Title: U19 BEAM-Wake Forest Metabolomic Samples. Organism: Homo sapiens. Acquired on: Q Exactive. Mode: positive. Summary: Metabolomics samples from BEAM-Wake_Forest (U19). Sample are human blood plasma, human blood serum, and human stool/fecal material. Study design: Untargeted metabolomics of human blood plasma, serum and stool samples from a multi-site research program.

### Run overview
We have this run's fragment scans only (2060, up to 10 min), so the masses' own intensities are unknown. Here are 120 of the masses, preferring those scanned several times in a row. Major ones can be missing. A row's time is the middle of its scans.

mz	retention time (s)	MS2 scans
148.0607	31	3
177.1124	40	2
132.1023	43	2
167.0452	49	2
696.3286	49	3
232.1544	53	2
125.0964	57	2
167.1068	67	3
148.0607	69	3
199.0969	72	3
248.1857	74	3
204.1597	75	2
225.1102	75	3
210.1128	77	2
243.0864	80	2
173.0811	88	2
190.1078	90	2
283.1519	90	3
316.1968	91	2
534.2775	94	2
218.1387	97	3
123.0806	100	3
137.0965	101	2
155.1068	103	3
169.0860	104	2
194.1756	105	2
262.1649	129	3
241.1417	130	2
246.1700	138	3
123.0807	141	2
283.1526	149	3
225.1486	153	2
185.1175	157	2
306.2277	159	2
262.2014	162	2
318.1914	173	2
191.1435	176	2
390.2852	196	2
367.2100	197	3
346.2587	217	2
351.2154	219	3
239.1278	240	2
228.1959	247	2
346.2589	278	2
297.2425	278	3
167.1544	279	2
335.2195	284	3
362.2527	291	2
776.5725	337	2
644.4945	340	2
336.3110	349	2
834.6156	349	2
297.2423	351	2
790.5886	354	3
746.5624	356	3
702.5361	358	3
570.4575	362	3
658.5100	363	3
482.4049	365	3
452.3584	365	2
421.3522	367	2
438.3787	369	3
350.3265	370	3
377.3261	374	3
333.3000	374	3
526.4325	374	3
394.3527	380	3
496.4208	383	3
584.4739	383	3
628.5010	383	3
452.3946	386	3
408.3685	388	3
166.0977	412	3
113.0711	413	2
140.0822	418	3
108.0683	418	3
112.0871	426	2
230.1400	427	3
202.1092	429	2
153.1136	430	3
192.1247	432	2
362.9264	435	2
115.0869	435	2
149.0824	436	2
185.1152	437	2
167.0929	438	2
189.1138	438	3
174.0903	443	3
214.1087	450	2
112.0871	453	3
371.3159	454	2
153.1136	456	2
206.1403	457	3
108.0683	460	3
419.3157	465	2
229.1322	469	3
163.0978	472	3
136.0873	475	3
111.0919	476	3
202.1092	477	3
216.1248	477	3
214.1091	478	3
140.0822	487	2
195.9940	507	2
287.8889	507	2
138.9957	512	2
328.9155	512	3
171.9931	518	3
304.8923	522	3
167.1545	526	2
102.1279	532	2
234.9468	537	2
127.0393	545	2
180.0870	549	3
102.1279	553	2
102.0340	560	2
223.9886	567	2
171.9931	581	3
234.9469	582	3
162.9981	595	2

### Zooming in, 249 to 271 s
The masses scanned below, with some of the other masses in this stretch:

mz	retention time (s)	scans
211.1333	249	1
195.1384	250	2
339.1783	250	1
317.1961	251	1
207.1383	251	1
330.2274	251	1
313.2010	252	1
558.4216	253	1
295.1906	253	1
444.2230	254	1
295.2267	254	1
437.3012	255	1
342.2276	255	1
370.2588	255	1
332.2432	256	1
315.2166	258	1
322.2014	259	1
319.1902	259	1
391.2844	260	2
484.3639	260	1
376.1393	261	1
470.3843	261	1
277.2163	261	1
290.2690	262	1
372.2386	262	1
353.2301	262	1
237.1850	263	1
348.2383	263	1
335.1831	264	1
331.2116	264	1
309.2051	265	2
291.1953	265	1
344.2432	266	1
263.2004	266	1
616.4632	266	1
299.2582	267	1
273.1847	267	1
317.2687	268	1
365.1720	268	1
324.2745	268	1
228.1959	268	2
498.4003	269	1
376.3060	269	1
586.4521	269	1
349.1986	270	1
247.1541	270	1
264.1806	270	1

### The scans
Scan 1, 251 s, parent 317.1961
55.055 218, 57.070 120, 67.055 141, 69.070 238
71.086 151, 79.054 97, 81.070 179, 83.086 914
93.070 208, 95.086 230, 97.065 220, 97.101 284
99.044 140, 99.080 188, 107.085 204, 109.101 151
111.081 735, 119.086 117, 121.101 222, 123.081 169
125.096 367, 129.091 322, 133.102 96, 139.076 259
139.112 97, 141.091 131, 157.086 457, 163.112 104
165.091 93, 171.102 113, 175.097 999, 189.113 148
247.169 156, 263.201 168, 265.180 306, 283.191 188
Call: Peaks explained: 175.097 C8H15O4+, 157.086 C8H13O3+, 129.091 C7H13O2+, 125.096 C8H13O+, 111.081 C7H11O+, 83.086 C6H11+. Likely formula C16H28O6 ([M+H]+, ion C16H29O6+).

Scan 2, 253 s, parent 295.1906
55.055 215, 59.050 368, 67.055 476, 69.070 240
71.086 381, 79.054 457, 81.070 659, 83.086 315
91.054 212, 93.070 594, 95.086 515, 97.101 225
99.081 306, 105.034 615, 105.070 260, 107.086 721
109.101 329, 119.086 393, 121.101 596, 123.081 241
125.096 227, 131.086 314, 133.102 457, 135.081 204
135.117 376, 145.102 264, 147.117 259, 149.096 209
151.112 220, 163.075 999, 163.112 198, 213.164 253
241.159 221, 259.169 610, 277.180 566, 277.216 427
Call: Assigned ions: 277.180 C17H25O3+, 259.169 C17H23O2+, 121.101 C9H13+, 107.086 C8H11+, 93.070 C7H9+, 81.070 C6H9+. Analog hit: FA 18:2;O3 | [M+H-2H2O]+ | delta +1.9793 | +O -CH2. That gives C17H27O4+. Treat the relationship as a lead only.

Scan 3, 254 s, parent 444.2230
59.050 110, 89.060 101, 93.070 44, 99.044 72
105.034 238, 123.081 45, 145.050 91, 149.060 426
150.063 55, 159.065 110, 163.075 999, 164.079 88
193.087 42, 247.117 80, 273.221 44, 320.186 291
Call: Fragments: 320.186 C18H26NO4+, 163.075 C10H11O2+, 159.065 C7H11O4+, 149.060 C9H9O2+, 105.034 C7H5O+, 59.050 C3H7O+. The ion is C21H34NO9+. Class: Benzene and substituted derivatives.

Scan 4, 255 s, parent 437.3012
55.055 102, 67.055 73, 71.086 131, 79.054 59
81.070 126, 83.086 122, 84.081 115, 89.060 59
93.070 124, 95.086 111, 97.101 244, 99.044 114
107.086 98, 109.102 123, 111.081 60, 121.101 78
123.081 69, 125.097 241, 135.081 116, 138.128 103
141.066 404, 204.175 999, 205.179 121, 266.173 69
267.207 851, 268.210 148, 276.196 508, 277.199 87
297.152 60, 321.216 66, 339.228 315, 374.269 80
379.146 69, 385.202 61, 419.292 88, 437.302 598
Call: Fragments: 276.196 C17H26NO2+, 267.207 C15H27N2O2+, 204.175 C14H22N+. Tentative composition C24H41N2O5+.

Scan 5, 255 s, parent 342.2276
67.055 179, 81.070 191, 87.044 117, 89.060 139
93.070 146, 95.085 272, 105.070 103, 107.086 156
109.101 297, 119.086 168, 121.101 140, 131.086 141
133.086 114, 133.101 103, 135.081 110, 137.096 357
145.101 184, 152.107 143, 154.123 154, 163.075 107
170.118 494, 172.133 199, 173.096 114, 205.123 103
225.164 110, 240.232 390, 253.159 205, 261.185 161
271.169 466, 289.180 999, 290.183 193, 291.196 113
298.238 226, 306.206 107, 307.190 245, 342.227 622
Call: Assigned product ions: 289.180 C18H25O3+, 271.169 C18H23O2+, 170.118 C9H16NO2+. The ion is C18H32NO5+.

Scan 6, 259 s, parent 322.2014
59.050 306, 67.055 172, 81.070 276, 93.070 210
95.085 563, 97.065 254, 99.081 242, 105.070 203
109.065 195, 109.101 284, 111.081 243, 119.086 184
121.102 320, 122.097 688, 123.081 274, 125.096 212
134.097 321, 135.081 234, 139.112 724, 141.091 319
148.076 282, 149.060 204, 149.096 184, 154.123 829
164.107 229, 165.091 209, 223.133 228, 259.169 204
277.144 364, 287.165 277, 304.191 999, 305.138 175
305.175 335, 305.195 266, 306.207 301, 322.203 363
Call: Assigned product ions: 304.191 C18H26NO3+, 154.123 C9H16NO+, 139.112 C9H15O+, 95.085 C7H11+. The ion is C18H28NO4+.

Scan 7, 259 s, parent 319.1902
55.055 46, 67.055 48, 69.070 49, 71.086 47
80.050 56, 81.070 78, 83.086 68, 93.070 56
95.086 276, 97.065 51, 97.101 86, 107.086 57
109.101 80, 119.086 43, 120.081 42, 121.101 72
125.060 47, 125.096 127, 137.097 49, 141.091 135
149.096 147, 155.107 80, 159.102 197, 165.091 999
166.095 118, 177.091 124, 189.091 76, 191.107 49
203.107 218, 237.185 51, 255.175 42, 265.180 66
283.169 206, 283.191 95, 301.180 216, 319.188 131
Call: Assigned product ions: 301.180 C19H25O3+, 283.169 C19H23O2+, 203.107 C13H15O2+, 165.091 C10H13O2+, 159.102 C8H15O3+, 95.086 C7H11+. The ion is C19H27O4+.

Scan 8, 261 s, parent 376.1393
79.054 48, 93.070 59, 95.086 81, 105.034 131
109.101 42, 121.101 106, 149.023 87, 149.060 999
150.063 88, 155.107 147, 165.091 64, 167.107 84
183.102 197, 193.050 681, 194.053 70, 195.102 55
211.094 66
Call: Fragment formulas: 193.050 C10H9O4+, 183.102 C10H15O3+, 149.060 C9H9O2+. Likely formula C19H18O7 ([M+NH4]+, ion C19H22NO7+). Class: Benzene and substituted derivatives.

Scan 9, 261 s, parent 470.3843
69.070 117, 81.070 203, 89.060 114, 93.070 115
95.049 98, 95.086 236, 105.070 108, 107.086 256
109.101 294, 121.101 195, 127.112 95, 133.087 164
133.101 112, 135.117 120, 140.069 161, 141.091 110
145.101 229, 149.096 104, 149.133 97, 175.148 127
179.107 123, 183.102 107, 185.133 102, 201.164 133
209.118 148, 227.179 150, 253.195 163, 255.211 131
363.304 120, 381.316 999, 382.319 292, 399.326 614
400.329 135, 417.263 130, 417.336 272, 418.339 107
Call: Fragments: 399.326 C27H43O2+, 381.316 C27H41O+. Likely formula C27H48O5 ([M+NH4]+, ion C27H52NO5+).
Chance of each structure for C27H48O5 [M+NH4]+:
5b-Cholestane-3a,7a,12a,23R,25-pentol, CC(CC(O)CC(C)(C)O)C1CCC2C3C(O)CC4CC(O)CCC4(C)C3CC(O)C12C: 14%
5beta-Bufol, CC(CCCC(C)(O)CO)C1CCC2C3C(O)CC4CC(O)CCC4(C)C3CC(O)C12C: 7%
5b-Cholestane-3a,7a,12a,24,25-pentol, CC(CCC(O)C(C)(C)O)C1CCC2C3C(O)CC4CC(O)CCC4(C)C3CC(O)C12C: 3%
something else: 76%

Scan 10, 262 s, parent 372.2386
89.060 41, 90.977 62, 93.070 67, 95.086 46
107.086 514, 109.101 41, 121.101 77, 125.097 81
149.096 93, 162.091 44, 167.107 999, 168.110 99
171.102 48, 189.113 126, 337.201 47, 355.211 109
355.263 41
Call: Assigned product ions: 355.211 C19H31O6+, 189.113 C9H17O4+, 167.107 C10H15O2+, 107.086 C8H11+. Likely formula C19H30O6 ([M+NH4]+, ion C19H34NO6+).

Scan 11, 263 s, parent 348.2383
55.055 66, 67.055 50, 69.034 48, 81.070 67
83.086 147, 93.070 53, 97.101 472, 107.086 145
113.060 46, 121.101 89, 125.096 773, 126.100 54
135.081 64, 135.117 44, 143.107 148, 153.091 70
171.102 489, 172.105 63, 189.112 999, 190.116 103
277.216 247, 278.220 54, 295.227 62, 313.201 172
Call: Assigned ions: 313.201 C17H29O5+, 189.112 C9H17O4+, 171.102 C9H15O3+, 143.107 C8H15O2+, 125.096 C8H13O+, 97.101 C7H13+. Likely formula C17H30O6 ([M+NH4]+, ion C17H34NO6+). Class: Fatty Acyls.

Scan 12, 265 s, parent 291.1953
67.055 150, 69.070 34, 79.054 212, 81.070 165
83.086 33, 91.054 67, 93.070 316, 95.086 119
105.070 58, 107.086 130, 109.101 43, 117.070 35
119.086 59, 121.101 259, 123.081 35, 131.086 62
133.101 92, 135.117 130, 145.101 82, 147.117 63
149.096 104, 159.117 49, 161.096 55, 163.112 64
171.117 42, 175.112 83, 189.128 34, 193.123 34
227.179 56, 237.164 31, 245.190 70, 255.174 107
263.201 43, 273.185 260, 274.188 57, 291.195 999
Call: Fragment formulas: 273.185 C18H25O2+, 93.070 C7H9+. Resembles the [M+H-H2O]+ spectrum of FA 18:3;O (m/z 277.2162); the precursor differs by +O -H2. Ion formula C18H27O3+. Probably CH2 oxidized to a carbonyl; the site is not known. The scaffold is a hypothesis.

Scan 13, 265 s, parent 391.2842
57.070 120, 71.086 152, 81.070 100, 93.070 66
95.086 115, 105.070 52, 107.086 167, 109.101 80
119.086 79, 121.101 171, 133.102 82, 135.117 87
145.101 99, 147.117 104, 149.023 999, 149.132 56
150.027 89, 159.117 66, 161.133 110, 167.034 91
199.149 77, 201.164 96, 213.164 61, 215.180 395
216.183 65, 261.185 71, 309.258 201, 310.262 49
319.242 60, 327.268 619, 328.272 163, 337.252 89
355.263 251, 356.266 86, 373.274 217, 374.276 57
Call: Fragments: 373.274 C24H37O3+, 355.263 C24H35O2+, 327.268 C23H35O+, 309.258 C23H33+, 215.180 C16H23+, 149.023 C8H5O3+. Likely formula C24H38O4 ([M+H]+, ion C24H39O4+). Class: Steroids and steroid derivatives.

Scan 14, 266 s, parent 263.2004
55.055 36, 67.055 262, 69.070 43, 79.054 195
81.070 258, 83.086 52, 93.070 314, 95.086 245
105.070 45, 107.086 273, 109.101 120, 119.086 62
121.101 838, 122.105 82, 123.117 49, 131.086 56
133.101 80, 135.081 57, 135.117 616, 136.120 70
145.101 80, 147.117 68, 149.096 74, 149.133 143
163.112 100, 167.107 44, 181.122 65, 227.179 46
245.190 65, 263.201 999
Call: Assigned ions: 135.117 C10H15+, 121.101 C9H13+, 93.070 C7H9+. The ion is C17H27O2+. Class: Fatty Acyls.

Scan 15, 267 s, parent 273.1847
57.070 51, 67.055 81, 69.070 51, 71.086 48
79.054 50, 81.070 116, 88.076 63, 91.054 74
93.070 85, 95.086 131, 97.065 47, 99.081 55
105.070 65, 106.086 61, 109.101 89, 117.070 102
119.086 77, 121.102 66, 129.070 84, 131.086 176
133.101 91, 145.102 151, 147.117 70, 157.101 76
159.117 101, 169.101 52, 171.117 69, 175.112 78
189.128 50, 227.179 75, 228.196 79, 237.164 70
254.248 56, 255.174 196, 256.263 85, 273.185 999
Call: Fragments: 255.174 C18H23O+, 145.102 C11H13+, 131.086 C10H11+, 117.070 C9H9+, 95.086 C7H11+, 81.070 C6H9+. The ion is C18H25O2+.

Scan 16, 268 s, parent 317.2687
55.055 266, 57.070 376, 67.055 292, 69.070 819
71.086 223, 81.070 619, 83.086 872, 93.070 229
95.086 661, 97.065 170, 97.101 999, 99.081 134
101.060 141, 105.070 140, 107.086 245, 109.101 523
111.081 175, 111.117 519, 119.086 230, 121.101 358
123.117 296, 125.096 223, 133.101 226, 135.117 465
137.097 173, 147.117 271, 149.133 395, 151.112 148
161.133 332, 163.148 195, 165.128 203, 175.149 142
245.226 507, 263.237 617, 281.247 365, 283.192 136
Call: Assigned product ions: 97.101 C7H13+, 83.086 C6H11+. The ion is C18H37O4+. Class: Fatty Acyls.

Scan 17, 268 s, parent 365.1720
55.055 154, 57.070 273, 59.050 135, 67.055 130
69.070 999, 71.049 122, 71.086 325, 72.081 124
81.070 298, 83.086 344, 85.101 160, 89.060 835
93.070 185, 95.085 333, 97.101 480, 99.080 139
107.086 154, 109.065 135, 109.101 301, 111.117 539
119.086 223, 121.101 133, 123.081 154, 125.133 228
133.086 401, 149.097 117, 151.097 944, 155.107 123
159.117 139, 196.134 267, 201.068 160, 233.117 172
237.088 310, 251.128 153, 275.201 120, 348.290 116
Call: By mass alone: 151.097 C6H15O4+, 111.117 C8H15+, 97.101 C7H13+, 89.060 C4H9O2+, 69.070 C5H9+. Often a marker: 89.060 (polyethylene glycol unit); isomers are possible.

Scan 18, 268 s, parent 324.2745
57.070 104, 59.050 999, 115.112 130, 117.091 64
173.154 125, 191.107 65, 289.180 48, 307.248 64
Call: Peaks explained: 307.248 C16H35O5+, 173.154 C10H21O2+, 117.091 C6H13O2+, 115.112 C7H15O+, 59.050 C3H7O+, 57.070 C4H9+. Likely formula C16H34O5 ([M+NH4]+, ion C16H38NO5+). Class: Organooxygen compounds.

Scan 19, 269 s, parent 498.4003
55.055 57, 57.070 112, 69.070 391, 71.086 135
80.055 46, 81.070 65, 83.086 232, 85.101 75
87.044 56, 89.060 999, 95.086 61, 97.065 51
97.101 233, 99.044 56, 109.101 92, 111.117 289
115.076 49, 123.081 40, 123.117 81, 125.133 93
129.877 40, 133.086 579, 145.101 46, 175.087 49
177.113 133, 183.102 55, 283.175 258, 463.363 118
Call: Mass differences fit H2O + NH3 to 463.363. Peaks explained: 133.086 C6H13O3+, 89.060 C4H9O2+, 69.070 C5H9+. Likely formula C25H52O8 ([M+NH4]+, ion C25H56NO8+).
Chance of each structure for C25H52O8 [M+NH4]+:
CCCCCCCCCCCC(O)COCCOCCOCCOCCOCCOCCO (in silico): 10%
CCCCCCCCCCCOCCOCCOCCOCCOCCOCCOCCO: 4%
something else: 86%

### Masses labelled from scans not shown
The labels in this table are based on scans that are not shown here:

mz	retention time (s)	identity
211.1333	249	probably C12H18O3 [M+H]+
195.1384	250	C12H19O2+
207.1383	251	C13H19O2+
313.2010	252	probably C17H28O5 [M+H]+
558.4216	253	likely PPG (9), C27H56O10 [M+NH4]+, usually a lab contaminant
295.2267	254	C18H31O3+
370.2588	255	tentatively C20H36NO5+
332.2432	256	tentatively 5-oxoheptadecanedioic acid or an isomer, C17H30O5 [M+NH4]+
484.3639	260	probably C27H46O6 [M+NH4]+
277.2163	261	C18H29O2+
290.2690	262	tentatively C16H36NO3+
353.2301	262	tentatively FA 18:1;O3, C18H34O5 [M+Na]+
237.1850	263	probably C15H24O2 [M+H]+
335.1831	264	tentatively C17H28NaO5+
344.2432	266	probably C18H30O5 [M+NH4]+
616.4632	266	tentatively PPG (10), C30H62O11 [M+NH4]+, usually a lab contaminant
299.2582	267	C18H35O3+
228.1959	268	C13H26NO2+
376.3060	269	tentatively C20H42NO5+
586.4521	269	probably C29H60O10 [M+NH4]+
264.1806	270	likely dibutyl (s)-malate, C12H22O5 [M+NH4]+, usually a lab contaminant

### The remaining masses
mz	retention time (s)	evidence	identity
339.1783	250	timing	probably [M+Na]+ of the molecule that gives 317.1961 (C16H28O6)
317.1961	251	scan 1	probably C16H28O6 [M+H]+
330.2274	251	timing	probably [M+NH4]+ of the molecule that gives 313.2010 (C17H28O5)
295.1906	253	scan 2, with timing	probably [M+H-H2O]+ of the molecule that gives 313.2010 (C17H28O5)
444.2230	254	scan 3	C21H34NO9+
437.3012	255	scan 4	tentatively C24H41N2O5+
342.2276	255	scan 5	C18H32NO5+
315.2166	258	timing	probably [M+H]+ of the molecule that gives 332.2432 (tentatively 5-oxoheptadecanedioic acid or an isomer)
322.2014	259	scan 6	C18H28NO4+
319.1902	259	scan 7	C19H27O4+
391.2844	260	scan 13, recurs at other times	probably C24H38O4 [M+H]+ (perhaps background, or a peak's tail)
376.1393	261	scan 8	probably C19H18O7 [M+NH4]+
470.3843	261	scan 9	probably C27H48O5 [M+NH4]+
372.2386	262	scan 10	probably C19H30O6 [M+NH4]+
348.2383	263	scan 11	probably C17H30O6 [M+NH4]+
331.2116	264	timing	probably [M+H]+ of the molecule that gives 348.2383 (C17H30O6)
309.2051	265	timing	probably [M+H-H2O]+ of the molecule that gives 344.2432 (C18H30O5)
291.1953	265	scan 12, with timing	probably [M+H-2H2O]+ of the molecule that gives 344.2432 (C18H30O5)
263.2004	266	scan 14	C17H27O2+
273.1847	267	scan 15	C18H25O2+
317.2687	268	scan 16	C18H37O4+
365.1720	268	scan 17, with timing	probably [M+K]+ of the molecule that gives 344.2432 (C18H30O5)
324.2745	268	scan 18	probably C16H34O5 [M+NH4]+
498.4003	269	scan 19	probably C25H52O8 [M+NH4]+
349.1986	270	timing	probably [M+Na]+ of the molecule that gives 344.2432 (C18H30O5)
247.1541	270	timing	probably [M+H]+ of the molecule that gives 264.1806 (likely dibutyl (s)-malate), usually a lab contaminant

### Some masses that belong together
- At 251 s, 2 masses probably come from one molecule, C16H28O6: 317.1961 [M+H]+ and 339.1783 [M+Na]+.
- At 252 s, 3 masses probably come from one molecule, C17H28O5: 313.2010 [M+H]+, 330.2274 [M+NH4]+ and 295.1906 [M+H-H2O]+.
- At 256 s, 2 masses probably come from one molecule, tentatively 5-oxoheptadecanedioic acid or an isomer (C17H30O5): 332.2432 [M+NH4]+ and 315.2166 [M+H]+.
- At 263 s, 2 masses probably come from one molecule, C17H30O6: 348.2383 [M+NH4]+ and 331.2116 [M+H]+.
- At 266 s, 5 masses probably come from one molecule, C18H30O5: 344.2432 [M+NH4]+, 349.1986 [M+Na]+, 365.1720 [M+K]+, 309.2051 [M+H-H2O]+ and 291.1953 [M+H-2H2O]+.
- At 270 s, 2 masses probably come from one molecule, likely dibutyl (s)-malate (C12H22O5), usually a lab contaminant: 264.1806 [M+NH4]+ and 247.1541 [M+H]+.